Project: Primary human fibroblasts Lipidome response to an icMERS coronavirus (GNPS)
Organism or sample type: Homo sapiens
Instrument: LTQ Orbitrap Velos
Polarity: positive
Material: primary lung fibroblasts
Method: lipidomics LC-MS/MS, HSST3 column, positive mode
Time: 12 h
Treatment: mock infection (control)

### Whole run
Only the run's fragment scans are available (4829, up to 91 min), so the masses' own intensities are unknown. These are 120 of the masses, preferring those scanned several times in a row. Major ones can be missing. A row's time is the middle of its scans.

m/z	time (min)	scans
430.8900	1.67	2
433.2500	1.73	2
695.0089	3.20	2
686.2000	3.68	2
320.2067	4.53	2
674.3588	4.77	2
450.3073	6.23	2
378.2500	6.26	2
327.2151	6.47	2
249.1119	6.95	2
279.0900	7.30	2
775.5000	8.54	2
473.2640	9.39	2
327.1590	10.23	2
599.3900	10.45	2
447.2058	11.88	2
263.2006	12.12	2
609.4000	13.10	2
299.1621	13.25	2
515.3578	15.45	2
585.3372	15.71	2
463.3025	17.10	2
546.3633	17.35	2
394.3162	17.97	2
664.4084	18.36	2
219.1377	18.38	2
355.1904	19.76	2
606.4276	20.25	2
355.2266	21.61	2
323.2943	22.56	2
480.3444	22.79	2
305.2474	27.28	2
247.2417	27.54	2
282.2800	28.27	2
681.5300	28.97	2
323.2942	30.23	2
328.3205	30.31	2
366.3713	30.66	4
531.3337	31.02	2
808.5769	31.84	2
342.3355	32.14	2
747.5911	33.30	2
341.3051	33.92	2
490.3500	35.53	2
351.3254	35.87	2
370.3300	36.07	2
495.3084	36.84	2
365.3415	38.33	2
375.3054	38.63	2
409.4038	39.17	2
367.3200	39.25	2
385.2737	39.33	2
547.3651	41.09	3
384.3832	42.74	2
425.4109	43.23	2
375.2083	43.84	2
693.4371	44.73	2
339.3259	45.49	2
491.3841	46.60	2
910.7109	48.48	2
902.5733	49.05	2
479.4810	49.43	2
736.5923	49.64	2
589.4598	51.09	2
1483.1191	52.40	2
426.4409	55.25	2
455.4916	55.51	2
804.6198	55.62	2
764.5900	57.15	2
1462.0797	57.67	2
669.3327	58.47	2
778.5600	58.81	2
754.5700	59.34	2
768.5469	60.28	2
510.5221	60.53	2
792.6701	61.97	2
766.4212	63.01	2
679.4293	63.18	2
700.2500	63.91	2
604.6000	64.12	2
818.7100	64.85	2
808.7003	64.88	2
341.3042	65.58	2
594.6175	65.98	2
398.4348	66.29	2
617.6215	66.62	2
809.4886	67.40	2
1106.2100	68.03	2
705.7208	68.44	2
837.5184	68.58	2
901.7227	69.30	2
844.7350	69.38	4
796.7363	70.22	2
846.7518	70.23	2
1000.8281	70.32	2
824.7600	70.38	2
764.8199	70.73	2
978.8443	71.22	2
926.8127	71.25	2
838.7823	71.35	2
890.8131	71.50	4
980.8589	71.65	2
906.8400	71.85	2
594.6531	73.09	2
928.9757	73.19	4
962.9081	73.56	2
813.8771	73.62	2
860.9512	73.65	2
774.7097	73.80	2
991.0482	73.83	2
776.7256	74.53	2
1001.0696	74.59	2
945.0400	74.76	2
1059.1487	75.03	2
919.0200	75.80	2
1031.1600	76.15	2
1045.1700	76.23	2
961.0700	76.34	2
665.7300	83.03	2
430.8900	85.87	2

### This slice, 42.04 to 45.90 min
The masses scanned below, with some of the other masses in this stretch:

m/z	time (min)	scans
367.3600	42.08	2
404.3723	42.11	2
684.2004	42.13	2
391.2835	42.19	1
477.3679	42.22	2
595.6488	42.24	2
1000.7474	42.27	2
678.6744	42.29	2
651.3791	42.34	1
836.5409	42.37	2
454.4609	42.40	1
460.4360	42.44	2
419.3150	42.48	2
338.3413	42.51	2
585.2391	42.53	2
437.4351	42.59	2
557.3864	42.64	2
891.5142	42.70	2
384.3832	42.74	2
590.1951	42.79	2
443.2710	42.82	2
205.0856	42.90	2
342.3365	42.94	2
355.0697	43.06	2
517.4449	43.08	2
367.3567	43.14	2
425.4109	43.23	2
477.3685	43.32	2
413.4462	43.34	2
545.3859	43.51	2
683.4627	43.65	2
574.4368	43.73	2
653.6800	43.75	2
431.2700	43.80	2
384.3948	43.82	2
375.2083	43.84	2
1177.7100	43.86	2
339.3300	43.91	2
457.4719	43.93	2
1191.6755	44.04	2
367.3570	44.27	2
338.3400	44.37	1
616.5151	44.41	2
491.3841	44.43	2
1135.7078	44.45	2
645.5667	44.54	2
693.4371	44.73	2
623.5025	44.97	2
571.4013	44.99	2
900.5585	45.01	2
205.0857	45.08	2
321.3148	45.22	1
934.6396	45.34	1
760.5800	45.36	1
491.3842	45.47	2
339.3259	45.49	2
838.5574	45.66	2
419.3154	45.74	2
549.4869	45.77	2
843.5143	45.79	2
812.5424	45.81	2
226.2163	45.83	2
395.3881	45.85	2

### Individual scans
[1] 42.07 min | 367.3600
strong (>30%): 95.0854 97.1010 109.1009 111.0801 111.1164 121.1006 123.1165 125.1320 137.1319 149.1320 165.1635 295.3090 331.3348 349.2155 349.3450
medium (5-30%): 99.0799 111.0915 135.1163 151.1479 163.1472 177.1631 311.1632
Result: Fragments with one fitting formula: 123.1165 C9H15+, 111.1164 C8H15+, 109.1009 C8H13+, 97.1010 C7H13+, 95.0854 C7H11+.

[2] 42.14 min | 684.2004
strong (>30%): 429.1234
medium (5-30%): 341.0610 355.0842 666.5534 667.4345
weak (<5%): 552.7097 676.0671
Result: Likely siloxane background ion. A better scan would help confirm this. Estimated probability 0.93.

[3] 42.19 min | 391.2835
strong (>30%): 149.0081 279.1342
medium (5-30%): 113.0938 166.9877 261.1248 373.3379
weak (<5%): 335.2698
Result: Best ion formula, uncertain: C24H39O4+. A better scan would help confirm this. Some main peaks are unassigned, so the spectrum may be mixed.

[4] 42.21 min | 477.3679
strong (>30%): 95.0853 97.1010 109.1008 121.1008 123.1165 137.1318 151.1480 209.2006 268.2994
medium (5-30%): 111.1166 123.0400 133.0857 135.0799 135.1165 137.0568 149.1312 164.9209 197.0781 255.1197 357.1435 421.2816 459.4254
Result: Formula candidates: C28H49N2O4+ 0.21. Fragments with one fitting formula: 151.1480 C11H19+, 123.1165 C9H15+, 109.1008 C8H13+, 97.1010 C7H13+, 95.0853 C7H11+.

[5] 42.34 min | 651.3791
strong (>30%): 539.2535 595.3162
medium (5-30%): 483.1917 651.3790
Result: Formula candidates: C39H56O6P+ 0.25. Losses from the precursor: C4H8 to 595.3162.

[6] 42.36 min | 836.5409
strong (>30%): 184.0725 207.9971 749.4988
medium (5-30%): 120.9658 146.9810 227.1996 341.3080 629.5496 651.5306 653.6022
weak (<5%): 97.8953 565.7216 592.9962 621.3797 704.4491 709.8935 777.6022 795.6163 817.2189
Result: Assigned product ions: 629.5496 C41H73O4+, 227.1996 C14H27O2+, 184.0725 C5H15NO4P+. A weak lead: PS 40:6, C46H78NO10P, [M+H]+. Estimated probability 0.67.

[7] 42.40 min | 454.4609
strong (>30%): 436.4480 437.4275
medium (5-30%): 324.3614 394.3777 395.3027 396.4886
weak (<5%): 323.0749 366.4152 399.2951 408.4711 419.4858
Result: Best ion formula, uncertain: C29H60NO2+.

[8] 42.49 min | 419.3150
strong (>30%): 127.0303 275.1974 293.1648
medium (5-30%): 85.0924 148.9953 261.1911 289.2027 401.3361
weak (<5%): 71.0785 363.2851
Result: The ion is C26H43O4+. A better scan would help confirm this. Some main peaks are unassigned, so the spectrum may be mixed.

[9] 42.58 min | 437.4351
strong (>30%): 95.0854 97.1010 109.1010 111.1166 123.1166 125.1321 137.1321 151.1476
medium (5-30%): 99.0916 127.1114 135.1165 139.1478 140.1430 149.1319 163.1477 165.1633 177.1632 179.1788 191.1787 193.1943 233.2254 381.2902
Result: Assigned ions: 123.1166 C9H15+, 111.1166 C8H15+, 109.1010 C8H13+, 97.1010 C7H13+. Likely formula C29H56O2 ([M+H]+, ion C29H57O2+). Estimated probability 0.86.

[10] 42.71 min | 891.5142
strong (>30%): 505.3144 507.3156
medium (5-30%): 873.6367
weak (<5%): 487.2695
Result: Likely formula C50H77O10P ([M+Na]+, ion C50H77NaO10P+). Estimated probability 0.74. Class: Glycerophospholipids. A better scan would help confirm this.

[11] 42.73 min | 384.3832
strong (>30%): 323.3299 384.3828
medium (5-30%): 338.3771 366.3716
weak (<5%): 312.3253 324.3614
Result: Likely formula C24H49NO2 ([M+H]+, ion C24H50NO2+). Estimated probability 0.80.
Structure candidates for C24H49NO2 [M+H]+, most likely first:
29% NAE 22:0, CCCCCCCCCCCCCCCCCCCCCC(=O)NCCO
71% none of these

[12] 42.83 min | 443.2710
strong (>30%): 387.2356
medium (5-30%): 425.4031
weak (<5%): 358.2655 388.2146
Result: Formula candidates: C26H39N2O2S+ 0.11.

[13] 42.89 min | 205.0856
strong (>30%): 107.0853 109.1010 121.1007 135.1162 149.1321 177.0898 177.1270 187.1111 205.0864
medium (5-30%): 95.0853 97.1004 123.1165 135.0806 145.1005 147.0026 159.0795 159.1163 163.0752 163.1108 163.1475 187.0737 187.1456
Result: The ion is C12H13O3+.

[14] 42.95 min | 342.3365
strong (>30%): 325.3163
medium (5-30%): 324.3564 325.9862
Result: Best ion formula, uncertain: C21H44NO2+. Some main peaks are unassigned, so the spectrum may be mixed.

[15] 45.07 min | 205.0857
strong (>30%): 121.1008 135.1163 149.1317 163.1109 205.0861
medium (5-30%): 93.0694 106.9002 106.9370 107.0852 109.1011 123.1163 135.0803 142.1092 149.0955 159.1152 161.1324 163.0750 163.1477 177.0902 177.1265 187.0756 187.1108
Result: Best ion formula, uncertain: C12H13O3+. A better scan would help confirm this.

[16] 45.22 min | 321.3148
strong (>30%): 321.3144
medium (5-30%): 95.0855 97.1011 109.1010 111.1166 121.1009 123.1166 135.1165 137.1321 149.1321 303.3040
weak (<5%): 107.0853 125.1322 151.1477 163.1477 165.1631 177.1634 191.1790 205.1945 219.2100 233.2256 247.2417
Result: The ion is C22H41O+. Estimated probability 1.00. Class: Fatty Acyls.

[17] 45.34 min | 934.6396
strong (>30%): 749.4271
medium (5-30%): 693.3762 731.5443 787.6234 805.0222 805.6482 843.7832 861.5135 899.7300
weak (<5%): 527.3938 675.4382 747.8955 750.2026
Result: [M+NH4]+ of C56H84O10; best candidate, uncertain: CC(C)(C)c1cc(CCC(=O)OCC(CO)(COC(=O)CCc2cc(C(C)(C)C)c(O)c(C(C)(C)C)c2)COC(=O)CCc2cc(C(C)(C)C)c(O)c(C(C)(C)C)c2)cc(C(C)(C)C)c1O. A better scan would help confirm this. Estimated probability 0.64.
Structure candidates for C56H84O10 [M+NH4]+, most likely first:
64% CC(C)(C)c1cc(CCC(=O)OCC(CO)(COC(=O)CCc2cc(C(C)(C)C)c(O)c(C(C)(C)C)c2)COC(=O)CCc2cc(C(C)(C)C)c(O)c(C(C)(C)C)c2)cc(C(C)(C)C)c1O
36% none of these

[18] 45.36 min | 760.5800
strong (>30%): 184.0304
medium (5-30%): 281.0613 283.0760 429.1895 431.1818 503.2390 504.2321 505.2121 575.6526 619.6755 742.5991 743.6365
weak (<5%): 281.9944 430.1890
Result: Best ion formula, uncertain: C42H83NO8P+. Estimated probability 0.84.

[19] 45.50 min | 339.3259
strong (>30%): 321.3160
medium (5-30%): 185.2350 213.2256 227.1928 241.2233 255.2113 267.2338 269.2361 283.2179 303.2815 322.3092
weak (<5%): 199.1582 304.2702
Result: A weak lead: FA 22:1, C22H42O2, [M+H]+. Estimated probability 0.68.

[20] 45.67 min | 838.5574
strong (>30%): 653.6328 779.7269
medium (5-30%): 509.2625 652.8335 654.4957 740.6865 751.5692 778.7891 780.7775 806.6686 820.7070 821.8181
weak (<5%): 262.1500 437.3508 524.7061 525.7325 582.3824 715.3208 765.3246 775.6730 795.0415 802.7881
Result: Best ion formula, uncertain: C46H81NO10P+. Some main peaks are unassigned, so the spectrum may be mixed.

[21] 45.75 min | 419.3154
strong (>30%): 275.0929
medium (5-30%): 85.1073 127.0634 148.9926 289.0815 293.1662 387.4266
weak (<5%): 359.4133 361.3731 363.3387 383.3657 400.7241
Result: The ion is C26H43O4+. A better scan would help confirm this. Some main peaks are unassigned, so the spectrum may be mixed.

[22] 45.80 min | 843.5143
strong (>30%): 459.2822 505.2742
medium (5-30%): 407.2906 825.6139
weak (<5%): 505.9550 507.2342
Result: Best ion formula, uncertain: C46H77NaO10P+. A better scan would help confirm this.

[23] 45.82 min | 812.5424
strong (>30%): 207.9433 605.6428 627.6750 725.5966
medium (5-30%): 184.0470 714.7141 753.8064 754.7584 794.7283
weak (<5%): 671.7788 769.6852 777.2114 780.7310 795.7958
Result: Best ion formula, uncertain: C44H79NO10P+. Some main peaks are unassigned, so the spectrum may be mixed.

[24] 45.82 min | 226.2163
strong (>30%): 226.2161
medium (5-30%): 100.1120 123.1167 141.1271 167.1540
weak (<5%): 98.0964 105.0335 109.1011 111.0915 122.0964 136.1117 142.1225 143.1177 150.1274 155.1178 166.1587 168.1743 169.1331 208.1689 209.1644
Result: Best ion formula, uncertain: C14H28NO+. A better scan would help confirm this. Estimated probability 0.69.

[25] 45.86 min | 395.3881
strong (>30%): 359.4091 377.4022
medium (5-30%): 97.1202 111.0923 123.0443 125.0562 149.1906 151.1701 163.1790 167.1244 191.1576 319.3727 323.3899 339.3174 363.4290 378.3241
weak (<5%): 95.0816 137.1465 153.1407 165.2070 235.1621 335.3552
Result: The ion is C26H51O2+. A better scan would help confirm this. Some main peaks are unassigned, so the spectrum may be mixed.

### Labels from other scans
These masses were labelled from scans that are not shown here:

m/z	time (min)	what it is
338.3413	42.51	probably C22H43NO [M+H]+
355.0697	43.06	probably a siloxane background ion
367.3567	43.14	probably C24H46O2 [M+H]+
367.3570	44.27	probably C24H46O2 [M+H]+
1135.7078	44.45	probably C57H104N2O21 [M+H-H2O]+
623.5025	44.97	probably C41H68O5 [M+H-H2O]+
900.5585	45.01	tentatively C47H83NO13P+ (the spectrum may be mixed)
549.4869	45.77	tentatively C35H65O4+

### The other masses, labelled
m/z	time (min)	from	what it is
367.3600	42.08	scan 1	unlabelled
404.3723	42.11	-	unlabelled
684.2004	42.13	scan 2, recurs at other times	probably a siloxane background ion (perhaps background, or a peak's tail)
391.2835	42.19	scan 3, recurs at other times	tentatively C24H39O4+ (the spectrum may be mixed) (perhaps background, or a peak's tail)
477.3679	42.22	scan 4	unlabelled
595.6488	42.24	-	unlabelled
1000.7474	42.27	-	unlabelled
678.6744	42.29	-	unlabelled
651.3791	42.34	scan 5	unlabelled
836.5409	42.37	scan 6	tentatively PS 40:6, C46H78NO10P [M+H]+
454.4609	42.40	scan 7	tentatively C29H60NO2+
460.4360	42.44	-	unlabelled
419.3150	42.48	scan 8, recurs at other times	probably C26H43O4+ (the spectrum may be mixed) (perhaps background, or a peak's tail)
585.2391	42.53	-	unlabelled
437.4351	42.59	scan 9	probably C29H56O2 [M+H]+
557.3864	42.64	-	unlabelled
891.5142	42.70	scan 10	probably C50H77O10P [M+Na]+
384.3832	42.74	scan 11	probably C24H49NO2 [M+H]+
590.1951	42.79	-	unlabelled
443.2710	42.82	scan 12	unlabelled
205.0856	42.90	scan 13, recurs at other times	probably C12H13O3+ (perhaps background, or a peak's tail)
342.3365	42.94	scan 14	tentatively C21H44NO2+ (the spectrum may be mixed)
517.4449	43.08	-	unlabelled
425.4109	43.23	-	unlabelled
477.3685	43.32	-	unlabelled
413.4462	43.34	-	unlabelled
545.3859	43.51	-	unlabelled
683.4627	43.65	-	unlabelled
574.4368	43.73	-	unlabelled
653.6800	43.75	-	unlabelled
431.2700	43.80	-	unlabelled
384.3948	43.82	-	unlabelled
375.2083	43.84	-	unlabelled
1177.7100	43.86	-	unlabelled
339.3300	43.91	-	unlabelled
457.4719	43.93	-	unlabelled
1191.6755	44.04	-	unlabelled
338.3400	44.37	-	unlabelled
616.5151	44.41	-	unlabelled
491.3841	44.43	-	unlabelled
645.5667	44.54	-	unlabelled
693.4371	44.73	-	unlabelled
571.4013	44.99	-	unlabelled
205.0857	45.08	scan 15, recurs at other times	tentatively C12H13O3+ (perhaps background, or a peak's tail)
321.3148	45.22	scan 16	C22H41O+
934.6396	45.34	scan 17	tentatively CC(C)(C)c1cc(CCC(=O)OCC(CO)(COC(=O)CCc2cc(C(C)(C)C)c(O)c(C(C)(C)C)c2)COC(=O)CCc2cc(C(C)(C)C)c(O)c(C(C)(C)C)c2)cc(C(C)(C)C)c1O, C56H84O10 [M+NH4]+, usually a lab contaminant
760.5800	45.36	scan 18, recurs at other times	tentatively C42H83NO8P+ (perhaps background, or a peak's tail)
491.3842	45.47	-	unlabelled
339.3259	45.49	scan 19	tentatively FA 22:1, C22H42O2 [M+H]+
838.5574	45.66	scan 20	tentatively C46H81NO10P+ (the spectrum may be mixed)
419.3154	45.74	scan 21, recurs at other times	probably C26H43O4+ (the spectrum may be mixed) (perhaps background, or a peak's tail)
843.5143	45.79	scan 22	tentatively C46H77NaO10P+
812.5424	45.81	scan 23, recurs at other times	tentatively C44H79NO10P+ (the spectrum may be mixed) (perhaps background, or a peak's tail)
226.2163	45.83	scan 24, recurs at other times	tentatively C14H28NO+ (perhaps background, or a peak's tail)
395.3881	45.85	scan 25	probably C26H51O2+ (the spectrum may be mixed)